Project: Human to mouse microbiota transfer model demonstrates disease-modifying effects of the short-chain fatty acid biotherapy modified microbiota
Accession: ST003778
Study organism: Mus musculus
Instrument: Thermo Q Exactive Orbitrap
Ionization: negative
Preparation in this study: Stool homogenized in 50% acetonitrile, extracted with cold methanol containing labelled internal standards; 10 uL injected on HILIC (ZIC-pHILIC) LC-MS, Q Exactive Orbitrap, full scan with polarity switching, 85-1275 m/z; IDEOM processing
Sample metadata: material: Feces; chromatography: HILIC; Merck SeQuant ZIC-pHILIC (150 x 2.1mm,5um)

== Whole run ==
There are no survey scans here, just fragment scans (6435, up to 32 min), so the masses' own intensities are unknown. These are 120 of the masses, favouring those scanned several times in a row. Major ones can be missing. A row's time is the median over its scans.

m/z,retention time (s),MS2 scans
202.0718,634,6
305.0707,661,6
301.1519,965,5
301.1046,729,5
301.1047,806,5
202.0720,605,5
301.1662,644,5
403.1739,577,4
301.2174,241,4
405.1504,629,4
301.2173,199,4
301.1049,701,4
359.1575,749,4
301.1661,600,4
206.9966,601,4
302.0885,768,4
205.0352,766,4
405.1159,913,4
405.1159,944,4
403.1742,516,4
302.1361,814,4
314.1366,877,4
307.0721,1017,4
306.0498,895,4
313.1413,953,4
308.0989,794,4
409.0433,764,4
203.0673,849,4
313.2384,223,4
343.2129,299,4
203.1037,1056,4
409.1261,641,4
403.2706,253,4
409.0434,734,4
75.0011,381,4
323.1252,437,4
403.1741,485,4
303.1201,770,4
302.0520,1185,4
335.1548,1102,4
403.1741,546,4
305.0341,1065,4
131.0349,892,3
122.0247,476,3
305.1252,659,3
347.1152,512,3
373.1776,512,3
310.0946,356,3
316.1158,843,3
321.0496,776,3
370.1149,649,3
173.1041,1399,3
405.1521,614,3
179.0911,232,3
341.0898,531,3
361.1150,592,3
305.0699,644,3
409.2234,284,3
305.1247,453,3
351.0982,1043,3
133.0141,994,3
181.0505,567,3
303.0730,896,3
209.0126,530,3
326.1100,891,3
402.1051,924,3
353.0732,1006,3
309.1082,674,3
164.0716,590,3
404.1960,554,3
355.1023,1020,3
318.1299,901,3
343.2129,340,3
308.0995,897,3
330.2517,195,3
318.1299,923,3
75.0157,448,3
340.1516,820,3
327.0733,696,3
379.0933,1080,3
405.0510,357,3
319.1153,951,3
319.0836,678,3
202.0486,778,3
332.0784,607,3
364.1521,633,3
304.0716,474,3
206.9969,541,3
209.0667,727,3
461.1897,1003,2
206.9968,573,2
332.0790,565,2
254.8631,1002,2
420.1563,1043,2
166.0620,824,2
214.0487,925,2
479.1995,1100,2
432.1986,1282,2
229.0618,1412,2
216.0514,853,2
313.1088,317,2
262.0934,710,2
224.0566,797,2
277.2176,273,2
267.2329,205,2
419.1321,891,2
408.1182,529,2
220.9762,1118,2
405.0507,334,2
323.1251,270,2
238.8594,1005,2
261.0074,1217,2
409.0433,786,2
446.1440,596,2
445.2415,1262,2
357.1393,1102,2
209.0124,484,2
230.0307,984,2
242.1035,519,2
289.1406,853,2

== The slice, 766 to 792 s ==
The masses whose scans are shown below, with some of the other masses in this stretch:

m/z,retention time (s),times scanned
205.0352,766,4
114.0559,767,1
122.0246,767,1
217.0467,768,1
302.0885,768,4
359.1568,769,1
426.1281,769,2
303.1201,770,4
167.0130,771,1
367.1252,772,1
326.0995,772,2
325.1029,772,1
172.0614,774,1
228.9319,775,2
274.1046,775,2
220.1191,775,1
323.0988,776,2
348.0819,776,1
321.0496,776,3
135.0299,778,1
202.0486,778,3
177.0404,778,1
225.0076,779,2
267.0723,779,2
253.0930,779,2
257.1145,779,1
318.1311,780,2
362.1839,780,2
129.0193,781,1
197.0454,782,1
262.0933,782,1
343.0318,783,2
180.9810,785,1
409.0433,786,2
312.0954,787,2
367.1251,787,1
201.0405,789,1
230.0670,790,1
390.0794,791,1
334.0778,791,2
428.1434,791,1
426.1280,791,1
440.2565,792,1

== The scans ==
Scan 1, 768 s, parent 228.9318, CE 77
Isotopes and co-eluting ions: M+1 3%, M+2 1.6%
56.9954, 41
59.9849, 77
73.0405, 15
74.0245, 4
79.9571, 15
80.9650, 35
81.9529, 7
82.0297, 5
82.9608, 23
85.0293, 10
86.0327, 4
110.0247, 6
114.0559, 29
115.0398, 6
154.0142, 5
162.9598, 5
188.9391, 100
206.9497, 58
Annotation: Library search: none. No formula scored well.

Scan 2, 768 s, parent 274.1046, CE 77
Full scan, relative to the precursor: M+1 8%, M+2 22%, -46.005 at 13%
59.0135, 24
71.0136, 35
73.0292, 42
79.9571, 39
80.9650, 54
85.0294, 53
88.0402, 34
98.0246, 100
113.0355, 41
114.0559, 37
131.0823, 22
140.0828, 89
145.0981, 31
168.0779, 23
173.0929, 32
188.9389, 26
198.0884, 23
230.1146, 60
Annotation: Ion formula probably C10H16N3O6-.
Annotated peaks: m/z 230.1146 C9H16N3O4-; m/z 198.0884 C8H12N3O3-; m/z 173.0929 C7H13N2O3-; m/z 168.0779 C7H10N3O2-; m/z 145.0981 C6H13N2O2-; m/z 140.0828 C6H10N3O-; m/z 131.0823 C5H11N2O2-; m/z 114.0559 C5H8NO2-; m/z 113.0355 C4H5N2O2-; m/z 98.0246 C4H4NO2-; m/z 88.0402 C3H6NO2-; m/z 85.0294 C4H5O2-; m/z 73.0292 C3H5O2-; m/z 71.0136 C3H3O2-; m/z 59.0135 C2H3O2-

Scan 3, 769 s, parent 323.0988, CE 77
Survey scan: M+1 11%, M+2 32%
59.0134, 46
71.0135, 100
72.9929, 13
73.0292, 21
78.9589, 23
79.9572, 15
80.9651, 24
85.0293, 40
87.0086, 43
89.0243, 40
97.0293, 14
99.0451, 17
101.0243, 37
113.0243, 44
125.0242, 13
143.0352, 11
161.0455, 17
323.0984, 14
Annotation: C12H19O10-; most likely C12H20O10 as [M-H]-. No structure assigned. Likely class: Organooxygen compounds.
Annotated peaks: m/z 323.0984 C12H19O10- precursor; m/z 161.0455 C6H9O5-; m/z 143.0352 C6H7O4-; m/z 125.0242 C6H5O3-; m/z 113.0243 C5H5O3-; m/z 101.0243 C4H5O3-; m/z 99.0451 C5H7O2-; m/z 97.0293 C5H5O2-; m/z 89.0243 C3H5O3-; m/z 87.0086 C3H3O3-; m/z 85.0293 C4H5O2-; m/z 73.0292 C3H5O2-; m/z 72.9929 C2HO3-; m/z 71.0135 C3H3O2-; m/z 59.0134 C2H3O2-

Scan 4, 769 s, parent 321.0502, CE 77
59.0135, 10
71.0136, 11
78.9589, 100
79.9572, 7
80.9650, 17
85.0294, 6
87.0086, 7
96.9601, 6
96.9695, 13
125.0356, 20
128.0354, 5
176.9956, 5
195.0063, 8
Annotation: Tentatively Thymidine 5'-monophosphate, Cc1cn(C2CC(O)C(COP(=O)(O)O)O2)c(=O)nc1O or a related isomer (C10H15N2O8P, [M-H]-). The spectrum may be mixed.
Possible structures for C10H15N2O8P [M-H]- (probability): 0.10 Thymidine 5'-monophosphate, Cc1cn(C2CC(O)C(COP(=O)(O)O)O2)c(=O)nc1O; 0.06 Cc1cn(C2CC(OP(=O)(O)O)C(CO)O2)c(=O)[nH]c1=O; 0.84 something else
Annotated peaks: m/z 195.0063 C5H8O6P-; m/z 176.9956 C5H6O5P-; m/z 128.0354 C5H6NO3-; m/z 125.0356 C5H5N2O2-; m/z 96.9695 H2O4P-; m/z 87.0086 C3H3O3-; m/z 85.0294 C4H5O2-; m/z 78.9589 O3P-; m/z 71.0136 C3H3O2-; m/z 59.0135 C2H3O2-

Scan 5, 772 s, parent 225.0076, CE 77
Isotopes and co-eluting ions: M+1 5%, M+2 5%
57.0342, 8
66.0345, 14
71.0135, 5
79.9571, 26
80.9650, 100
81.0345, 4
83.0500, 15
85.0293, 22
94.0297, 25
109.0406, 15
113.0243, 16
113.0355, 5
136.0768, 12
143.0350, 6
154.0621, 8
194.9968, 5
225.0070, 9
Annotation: C6H9O7S-; most likely C6H10O7S as [M-H]-. No structure assigned.
Annotated peaks: m/z 225.0070 C6H9O7S- precursor; m/z 194.9968 C5H7O6S-; m/z 143.0350 C6H7O4-; m/z 113.0243 C5H5O3-; m/z 85.0293 C4H5O2-; m/z 83.0500 C5H7O-; m/z 81.0345 C5H5O-; m/z 80.9650 HO3S-; m/z 71.0135 C3H3O2-; m/z 57.0342 C3H5O-

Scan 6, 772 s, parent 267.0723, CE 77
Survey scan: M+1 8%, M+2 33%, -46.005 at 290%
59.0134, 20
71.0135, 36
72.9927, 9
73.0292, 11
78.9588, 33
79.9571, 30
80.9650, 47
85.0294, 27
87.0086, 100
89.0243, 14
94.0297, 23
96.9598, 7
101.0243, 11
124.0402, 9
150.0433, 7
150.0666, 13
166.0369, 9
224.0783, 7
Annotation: Ion formula probably C9H15O9-.
Annotated peaks: m/z 101.0243 C4H5O3-; m/z 89.0243 C3H5O3-; m/z 87.0086 C3H3O3-; m/z 85.0294 C4H5O2-; m/z 73.0292 C3H5O2-; m/z 72.9927 C2HO3-; m/z 71.0135 C3H3O2-; m/z 59.0134 C2H3O2-

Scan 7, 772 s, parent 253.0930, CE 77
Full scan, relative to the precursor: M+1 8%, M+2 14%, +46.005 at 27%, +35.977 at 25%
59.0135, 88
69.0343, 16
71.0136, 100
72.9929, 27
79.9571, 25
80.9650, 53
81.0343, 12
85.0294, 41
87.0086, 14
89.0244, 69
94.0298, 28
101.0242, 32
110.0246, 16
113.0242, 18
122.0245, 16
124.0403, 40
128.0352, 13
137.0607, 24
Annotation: C9H17O8-; most likely C9H18O8 as [M-H]-. No structure assigned.
Annotated peaks: m/z 137.0607 C8H9O2-; m/z 113.0242 C5H5O3-; m/z 101.0242 C4H5O3-; m/z 89.0244 C3H5O3-; m/z 87.0086 C3H3O3-; m/z 85.0294 C4H5O2-; m/z 81.0343 C5H5O-; m/z 72.9929 C2HO3-; m/z 71.0136 C3H3O2-; m/z 69.0343 C4H5O-; m/z 59.0135 C2H3O2-

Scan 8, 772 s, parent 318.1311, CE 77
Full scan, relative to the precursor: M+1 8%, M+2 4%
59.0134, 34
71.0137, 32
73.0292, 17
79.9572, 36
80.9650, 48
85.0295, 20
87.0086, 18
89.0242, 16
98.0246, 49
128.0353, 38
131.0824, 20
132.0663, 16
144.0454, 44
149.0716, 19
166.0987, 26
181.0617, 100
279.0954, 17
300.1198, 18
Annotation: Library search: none. No formula scored well. Precursor loses H2O to 300.1198. Fragments with one fitting formula: 132.0663 C5H10NO3-, 131.0824 C5H11N2O2-, 128.0353 C5H6NO3-, 98.0246 C4H4NO2-, 89.0242 C3H5O3-, 87.0086 C3H3O3-, 85.0295 C4H5O2-, 73.0292 C3H5O2-, 71.0137 C3H3O2-, 59.0134 C2H3O2-. Commonly read as 89.0242 (lactate), though other structures fit.

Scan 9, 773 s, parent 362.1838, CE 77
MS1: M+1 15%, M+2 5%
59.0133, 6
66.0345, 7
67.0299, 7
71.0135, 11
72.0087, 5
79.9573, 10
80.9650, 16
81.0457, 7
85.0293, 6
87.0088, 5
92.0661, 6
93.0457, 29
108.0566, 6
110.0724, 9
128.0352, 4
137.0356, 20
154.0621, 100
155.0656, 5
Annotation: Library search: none. Tentative formulas, best first: C17H24N5O4- 0.10. Fragments with one fitting formula: 154.0621 C6H8N3O2-, 110.0724 C5H8N3-, 108.0566 C5H6N3-, 93.0457 C5H5N2-, 85.0293 C4H5O2-, 81.0457 C4H5N2-, 71.0135 C3H3O2-, 67.0299 C3H3N2-, 66.0345 C4H4N-, 59.0133 C2H3O2-.

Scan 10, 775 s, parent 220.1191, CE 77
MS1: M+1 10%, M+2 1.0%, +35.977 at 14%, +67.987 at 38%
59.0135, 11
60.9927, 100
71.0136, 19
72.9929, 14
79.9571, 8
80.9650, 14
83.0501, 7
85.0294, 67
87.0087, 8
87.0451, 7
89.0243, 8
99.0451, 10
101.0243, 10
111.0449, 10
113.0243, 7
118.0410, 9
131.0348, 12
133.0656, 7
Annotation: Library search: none. Tentative formulas, best first: C9H18NO5- 0.88. Top candidate: [M-H]- of C9H19NO5. If C9H18NO5-: peaks explained: 131.0348 C5H7O4-, 113.0243 C5H5O3-, 111.0449 C6H7O2-, 101.0243 C4H5O3-, 99.0451 C5H7O2-, 89.0243 C3H5O3-, 87.0451 C4H7O2-, 87.0087 C3H3O3-, 85.0294 C4H5O2-, 83.0501 C5H7O-, 72.9929 C2HO3-, 71.0136 C3H3O2-, 60.9927 CHO3-, 59.0135 C2H3O2-.

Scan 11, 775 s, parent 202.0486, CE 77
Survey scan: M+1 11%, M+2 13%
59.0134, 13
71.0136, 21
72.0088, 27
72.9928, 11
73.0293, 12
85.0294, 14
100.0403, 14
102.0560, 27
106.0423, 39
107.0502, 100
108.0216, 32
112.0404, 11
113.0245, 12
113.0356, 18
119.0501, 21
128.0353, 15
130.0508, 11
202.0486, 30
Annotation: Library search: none. Tentative formulas, best first: C4H13NO6P- 0.80. If C4H13NO6P-: fragments: 102.0560 C4H8NO2-, 100.0403 C4H6NO2-, 85.0294 C4H5O2-, 73.0293 C3H5O2-, 72.9928 C2HO3-, 72.0088 C2H2NO2-, 71.0136 C3H3O2-, 59.0134 C2H3O2-.

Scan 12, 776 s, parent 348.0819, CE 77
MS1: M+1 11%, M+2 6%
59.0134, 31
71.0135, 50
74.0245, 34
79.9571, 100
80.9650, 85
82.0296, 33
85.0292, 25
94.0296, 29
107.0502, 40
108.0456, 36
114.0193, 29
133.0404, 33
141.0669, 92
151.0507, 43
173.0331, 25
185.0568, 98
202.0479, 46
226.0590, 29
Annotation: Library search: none. No formula scored well. Fragments with one fitting formula: 141.0669 C6H9N2O2-, 114.0193 C4H4NO3-, 108.0456 C6H6NO-, 107.0502 C7H7O-, 94.0296 C5H4NO-, 85.0292 C4H5O2-, 82.0296 C4H4NO-, 74.0245 C2H4NO2-, 71.0135 C3H3O2-, 59.0134 C2H3O2-. Commonly read as 74.0245 (glycinate), though other structures fit.

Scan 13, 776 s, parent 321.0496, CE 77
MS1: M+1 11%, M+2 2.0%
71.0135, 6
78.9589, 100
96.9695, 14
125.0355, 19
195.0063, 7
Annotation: [M-H]-, C10H15N2O8P, Cc1cn(C2CC(O)C(COP(=O)(O)O)O2)c(=O)[nH]c1=O, Thymidine 5'-monophosphate [level 2] A positional isomer or stereoisomer could give the same spectrum. (Nucleosides, nucleotides, and analogues > Pyrimidine nucleotides).
Annotated peaks: m/z 195.0063 C5H8O6P- (piece *C1CC(O)C(COP(=O)(O)O)O1); m/z 125.0355 C5H5N2O2- (piece *n1cc(C)c(=O)[nH]c1=O); m/z 96.9695 H2O4P- dihydrogen phosphate; m/z 78.9589 O3P- metaphosphate

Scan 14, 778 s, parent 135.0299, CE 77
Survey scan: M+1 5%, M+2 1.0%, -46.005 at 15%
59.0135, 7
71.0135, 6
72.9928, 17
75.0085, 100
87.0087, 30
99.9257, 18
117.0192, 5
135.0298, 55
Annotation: Neutral formula C4H8O5 ([M-H]-); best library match Threonic acid, SMILES O=C(O)C(O)C(O)CO. Class: Organic oxygen compounds > Organooxygen compounds.
Annotated peaks: m/z 135.0298 C4H7O5- precursor; m/z 117.0192 C4H5O4-; m/z 87.0087 C3H3O3-; m/z 75.0085 C2H3O3-; m/z 72.9928 C2HO3-; m/z 71.0135 C3H3O2-; m/z 59.0135 C2H3O2- acetate or sugar cross-ring ion

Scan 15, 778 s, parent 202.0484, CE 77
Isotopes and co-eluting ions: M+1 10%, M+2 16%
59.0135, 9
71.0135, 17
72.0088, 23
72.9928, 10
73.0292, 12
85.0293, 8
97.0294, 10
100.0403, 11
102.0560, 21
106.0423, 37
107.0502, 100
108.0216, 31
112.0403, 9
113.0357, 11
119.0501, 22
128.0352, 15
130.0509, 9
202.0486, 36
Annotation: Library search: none. Tentative formulas, best first: C4H13NO6P- 0.80. If C4H13NO6P-: assigned ions: 102.0560 C4H8NO2-, 100.0403 C4H6NO2-, 85.0293 C4H5O2-, 73.0292 C3H5O2-, 72.9928 C2HO3-, 72.0088 C2H2NO2-, 71.0135 C3H3O2-, 59.0135 C2H3O2-.

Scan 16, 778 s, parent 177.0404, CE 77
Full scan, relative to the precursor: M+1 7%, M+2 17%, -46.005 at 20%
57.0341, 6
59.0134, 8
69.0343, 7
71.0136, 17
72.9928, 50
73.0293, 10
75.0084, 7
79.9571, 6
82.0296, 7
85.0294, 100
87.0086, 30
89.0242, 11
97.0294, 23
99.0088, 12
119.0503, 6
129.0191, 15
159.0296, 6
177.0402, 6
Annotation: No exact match. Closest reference: 5-Keto-D-gluconate, O=C(O)C(O)C(O)C(O)C(=O)CO ([M-H]- 193.0354), shifted by -15.9949 (-O). Formula C6H10O6, [M-H]-. Treat the relationship as a lead only.
Annotated peaks: m/z 177.0402 C6H9O6- precursor; m/z 99.0088 C4H3O3-; m/z 97.0294 C5H5O2-; m/z 89.0242 C3H5O3-; m/z 87.0086 C3H3O3-; m/z 85.0294 C4H5O2-; m/z 73.0293 C3H5O2-; m/z 72.9928 C2HO3-; m/z 71.0136 C3H3O2-; m/z 69.0343 C4H5O-; m/z 59.0134 C2H3O2-; m/z 57.0341 C3H5O-

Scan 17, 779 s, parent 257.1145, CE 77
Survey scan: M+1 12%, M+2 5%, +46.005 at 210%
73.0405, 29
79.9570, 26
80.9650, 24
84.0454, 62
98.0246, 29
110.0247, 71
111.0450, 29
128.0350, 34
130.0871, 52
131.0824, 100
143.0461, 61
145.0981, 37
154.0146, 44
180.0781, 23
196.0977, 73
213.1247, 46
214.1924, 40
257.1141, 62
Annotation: Ion formula probably C11H17N2O5-. Likely class: Carboxylic acids and derivatives.
Annotated peaks: m/z 257.1141 C11H17N2O5- precursor; m/z 213.1247 C10H17N2O3-; m/z 196.0977 C10H14NO3-; m/z 180.0781 C10H12O3-•; m/z 154.0146 C6H4NO4-; m/z 145.0981 C6H13N2O2-; m/z 143.0461 C5H7N2O3-; m/z 131.0824 C5H11N2O2-; m/z 130.0871 C6H12NO2-; m/z 128.0350 C5H6NO3-; m/z 111.0450 C6H7O2-; m/z 110.0247 C5H4NO2-; m/z 98.0246 C4H4NO2-; m/z 84.0454 C4H6NO-; m/z 73.0405 C2H5N2O-

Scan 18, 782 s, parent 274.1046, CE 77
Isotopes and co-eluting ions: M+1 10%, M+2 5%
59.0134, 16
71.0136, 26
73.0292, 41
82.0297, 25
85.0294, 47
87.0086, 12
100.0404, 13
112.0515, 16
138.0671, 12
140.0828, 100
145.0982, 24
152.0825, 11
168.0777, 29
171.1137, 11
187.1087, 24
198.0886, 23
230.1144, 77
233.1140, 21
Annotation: C10H16N3O6-; most likely C10H17N3O6 as [M-H]-. No structure assigned.
Possible structures for C10H17N3O6 [M-H]- (probability): 0.10 Norophthalmic acid, CC(NC(=O)CCC(N)C(=O)O)C(=O)NCC(=O)O; 0.90 something else
Annotated peaks: m/z 230.1144 C9H16N3O4-; m/z 198.0886 C8H12N3O3-; m/z 187.1087 C8H15N2O3-; m/z 171.1137 C8H15N2O2-; m/z 168.0777 C7H10N3O2-; m/z 152.0825 C7H10N3O-; m/z 145.0982 C6H13N2O2-; m/z 140.0828 C6H10N3O-; m/z 138.0671 C6H8N3O-; m/z 112.0515 C4H6N3O-; m/z 100.0404 C4H6NO2-; m/z 87.0086 C3H3O3-; m/z 85.0294 C4H5O2-; m/z 82.0297 C4H4NO-; m/z 73.0292 C3H5O2-; m/z 71.0136 C3H3O2-; m/z 59.0134 C2H3O2-

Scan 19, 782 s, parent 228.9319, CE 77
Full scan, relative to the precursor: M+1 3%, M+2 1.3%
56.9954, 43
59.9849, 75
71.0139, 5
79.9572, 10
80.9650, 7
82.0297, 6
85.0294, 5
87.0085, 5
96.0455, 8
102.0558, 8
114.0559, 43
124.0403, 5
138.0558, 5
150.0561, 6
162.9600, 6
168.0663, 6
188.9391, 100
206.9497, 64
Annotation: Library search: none. No formula scored well.

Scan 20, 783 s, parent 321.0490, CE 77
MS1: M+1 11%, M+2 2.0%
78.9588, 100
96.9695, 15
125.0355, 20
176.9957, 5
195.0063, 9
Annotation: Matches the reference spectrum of Thymidine 5'-monophosphate. Formula C10H15N2O8P, ion [M-H]-, structure O=c1[nH]c(=O)n(C2CC(O)C(COP(=O)(O)O)O2)cc1C. Belongs to Nucleosides, nucleotides, and analogues > Pyrimidine nucleotides.
Annotated peaks: m/z 195.0063 C5H8O6P- (piece *C1CC(O)C(COP(=O)(O)O)O1); m/z 176.9957 C5H6O5P-; m/z 125.0355 C5H5N2O2- (piece *n1cc(C)c(=O)[nH]c1=O); m/z 96.9695 H2O4P- dihydrogen phosphate; m/z 78.9588 O3P- metaphosphate

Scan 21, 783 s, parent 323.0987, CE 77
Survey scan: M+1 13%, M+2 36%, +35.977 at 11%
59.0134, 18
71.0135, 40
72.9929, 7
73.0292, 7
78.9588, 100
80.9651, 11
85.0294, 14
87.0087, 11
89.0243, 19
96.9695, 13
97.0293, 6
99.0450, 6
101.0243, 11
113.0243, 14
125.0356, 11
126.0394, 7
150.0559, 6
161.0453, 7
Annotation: C12H19O10-; most likely C12H20O10 as [M-H]-. No structure assigned. Some main peaks are unassigned, so the spectrum may be mixed.

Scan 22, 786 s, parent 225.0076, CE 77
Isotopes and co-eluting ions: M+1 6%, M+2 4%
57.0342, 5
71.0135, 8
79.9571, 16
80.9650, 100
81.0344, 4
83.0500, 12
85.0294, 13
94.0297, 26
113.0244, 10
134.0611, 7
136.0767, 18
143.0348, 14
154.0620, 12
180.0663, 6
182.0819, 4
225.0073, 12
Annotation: C6H9O7S-; most likely C6H10O7S as [M-H]-. No structure assigned.
Annotated peaks: m/z 225.0073 C6H9O7S- precursor; m/z 143.0348 C6H7O4-; m/z 113.0244 C5H5O3-; m/z 85.0294 C4H5O2-; m/z 83.0500 C5H7O-; m/z 81.0344 C5H5O-; m/z 80.9650 HO3S-; m/z 71.0135 C3H3O2-; m/z 57.0342 C3H5O-

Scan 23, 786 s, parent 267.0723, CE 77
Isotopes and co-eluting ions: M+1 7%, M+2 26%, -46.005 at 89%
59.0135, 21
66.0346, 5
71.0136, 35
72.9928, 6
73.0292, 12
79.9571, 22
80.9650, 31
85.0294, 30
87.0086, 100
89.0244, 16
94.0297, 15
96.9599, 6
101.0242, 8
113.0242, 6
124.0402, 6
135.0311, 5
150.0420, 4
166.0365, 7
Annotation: Ion formula probably C9H15O9-.
Annotated peaks: m/z 113.0242 C5H5O3-; m/z 101.0242 C4H5O3-; m/z 89.0244 C3H5O3-; m/z 87.0086 C3H3O3-; m/z 85.0294 C4H5O2-; m/z 73.0292 C3H5O2-; m/z 72.9928 C2HO3-; m/z 71.0136 C3H3O2-; m/z 59.0135 C2H3O2-

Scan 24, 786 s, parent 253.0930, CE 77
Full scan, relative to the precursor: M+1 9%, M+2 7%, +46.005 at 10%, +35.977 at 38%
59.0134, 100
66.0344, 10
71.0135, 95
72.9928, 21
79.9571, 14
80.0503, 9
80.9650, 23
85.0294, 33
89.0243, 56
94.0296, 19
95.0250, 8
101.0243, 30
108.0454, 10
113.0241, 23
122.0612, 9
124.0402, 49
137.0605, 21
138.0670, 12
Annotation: C9H17O8-; most likely C9H18O8 as [M-H]-. No structure assigned.
Annotated peaks: m/z 137.0605 C8H9O2-; m/z 113.0241 C5H5O3-; m/z 101.0243 C4H5O3-; m/z 89.0243 C3H5O3-; m/z 85.0294 C4H5O2-; m/z 72.9928 C2HO3-; m/z 71.0135 C3H3O2-; m/z 59.0134 C2H3O2-

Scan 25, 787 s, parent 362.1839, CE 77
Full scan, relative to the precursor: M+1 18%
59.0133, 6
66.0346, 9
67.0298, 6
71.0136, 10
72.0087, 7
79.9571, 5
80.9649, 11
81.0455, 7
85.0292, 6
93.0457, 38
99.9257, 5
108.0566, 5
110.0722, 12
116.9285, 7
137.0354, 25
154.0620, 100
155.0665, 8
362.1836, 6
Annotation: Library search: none. Tentative formulas, best first: C17H24N5O4- 0.16. Fragments with one fitting formula: 154.0620 C6H8N3O2-, 110.0722 C5H8N3-, 93.0457 C5H5N2-, 85.0292 C4H5O2-, 81.0455 C4H5N2-, 72.0087 C2H2NO2-, 71.0136 C3H3O2-, 67.0298 C3H3N2-, 66.0346 C4H4N-, 59.0133 C2H3O2-.

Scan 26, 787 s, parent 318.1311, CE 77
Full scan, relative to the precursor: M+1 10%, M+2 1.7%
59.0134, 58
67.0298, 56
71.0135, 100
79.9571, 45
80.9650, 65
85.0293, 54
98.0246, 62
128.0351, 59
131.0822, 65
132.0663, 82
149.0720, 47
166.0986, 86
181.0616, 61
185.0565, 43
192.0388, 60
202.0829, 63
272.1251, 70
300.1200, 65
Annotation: Ion formula probably C12H20N3O7-.
Annotated peaks: m/z 300.1200 C12H18N3O6-; m/z 272.1251 C11H18N3O5-; m/z 202.0829 C7H12N3O4-; m/z 185.0565 C7H9N2O4-; m/z 181.0616 C8H9N2O3-; m/z 166.0986 C8H12N3O-; m/z 149.0720 C8H9N2O-; m/z 132.0663 C5H10NO3-; m/z 131.0822 C5H11N2O2-; m/z 128.0351 C5H6NO3-; m/z 98.0246 C4H4NO2-; m/z 85.0293 C4H5O2-; m/z 71.0135 C3H3O2-; m/z 67.0298 C3H3N2-; m/z 59.0134 C2H3O2-

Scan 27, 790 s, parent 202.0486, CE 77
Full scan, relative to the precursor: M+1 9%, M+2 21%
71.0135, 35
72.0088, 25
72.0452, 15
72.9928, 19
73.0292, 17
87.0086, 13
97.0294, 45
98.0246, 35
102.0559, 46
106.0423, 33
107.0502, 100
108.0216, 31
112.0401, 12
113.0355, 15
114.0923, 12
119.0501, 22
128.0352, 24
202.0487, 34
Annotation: [M+Na-2H]- of C9H11NO3, probably Tyrosine, NC(Cc1ccc(O)cc1)C(=O)O. This ion alone may not settle the call.
Annotated peaks: m/z 202.0487 C9H9NNaO3- precursor; m/z 128.0352 C5H6NO3-; m/z 119.0501 C8H7O-; m/z 112.0401 C5H6NO2-; m/z 108.0216 C6H4O2-•; m/z 107.0502 C7H7O- (piece *Cc1ccc(O)cc1); m/z 106.0423 C7H6O-•; m/z 98.0246 C4H4NO2-; m/z 97.0294 C5H5O2-; m/z 87.0086 C3H3O3-; m/z 73.0292 C3H5O2-; m/z 72.9928 C2HO3-; m/z 72.0452 C3H6NO-; m/z 72.0088 C2H2NO2-; m/z 71.0135 C3H3O2-

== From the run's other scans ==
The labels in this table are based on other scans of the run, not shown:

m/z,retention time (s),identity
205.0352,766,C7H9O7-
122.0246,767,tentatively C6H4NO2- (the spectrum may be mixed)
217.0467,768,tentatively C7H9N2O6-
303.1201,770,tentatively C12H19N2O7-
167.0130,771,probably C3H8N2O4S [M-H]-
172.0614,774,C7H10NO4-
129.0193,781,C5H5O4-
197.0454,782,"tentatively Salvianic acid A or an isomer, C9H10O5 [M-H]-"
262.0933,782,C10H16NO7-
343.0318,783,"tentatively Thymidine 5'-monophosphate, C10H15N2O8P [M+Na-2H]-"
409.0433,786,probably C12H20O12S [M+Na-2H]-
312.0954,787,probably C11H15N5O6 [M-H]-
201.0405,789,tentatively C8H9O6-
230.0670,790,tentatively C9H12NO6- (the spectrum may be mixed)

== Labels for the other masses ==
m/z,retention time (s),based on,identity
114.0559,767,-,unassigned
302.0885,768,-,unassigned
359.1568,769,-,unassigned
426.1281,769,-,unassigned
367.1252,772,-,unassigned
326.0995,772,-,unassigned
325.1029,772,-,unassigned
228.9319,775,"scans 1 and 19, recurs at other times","unassigned (perhaps background, or a peak's tail)"
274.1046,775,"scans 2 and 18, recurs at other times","probably C10H17N3O6 [M-H]- (perhaps background, or a peak's tail)"
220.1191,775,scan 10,unassigned
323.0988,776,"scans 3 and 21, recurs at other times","probably C12H20O10 [M-H]- (perhaps background, or a peak's tail)"
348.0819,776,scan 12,unassigned
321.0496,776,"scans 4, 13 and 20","putatively Thymidine 5'-monophosphate, C10H15N2O8P [M-H]-"
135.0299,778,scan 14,"putatively Threonic acid, C4H8O5 [M-H]-"
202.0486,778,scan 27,"likely Tyrosine, C9H11NO3 [M+Na-2H]-"
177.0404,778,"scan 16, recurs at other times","probably C6H10O6 [M-H]- (perhaps background, or a peak's tail)"
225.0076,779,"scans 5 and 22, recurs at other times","probably C6H10O7S [M-H]- (perhaps background, or a peak's tail)"
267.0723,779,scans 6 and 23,tentatively C9H15O9-
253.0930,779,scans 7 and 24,probably C9H18O8 [M-H]-
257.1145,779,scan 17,tentatively C11H17N2O5-
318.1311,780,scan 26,tentatively C12H20N3O7-
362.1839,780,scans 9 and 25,unassigned
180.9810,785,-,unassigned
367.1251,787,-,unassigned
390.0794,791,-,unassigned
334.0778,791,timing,probably [M+Na-2H]- of the molecule that gives 312.0954 (C11H15N5O6)
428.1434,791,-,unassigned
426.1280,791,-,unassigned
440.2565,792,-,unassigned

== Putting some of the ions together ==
- At 787 s, 2 masses probably come from one molecule, C11H15N5O6: 312.0954 [M-H]- and 334.0778 [M+Na-2H]-.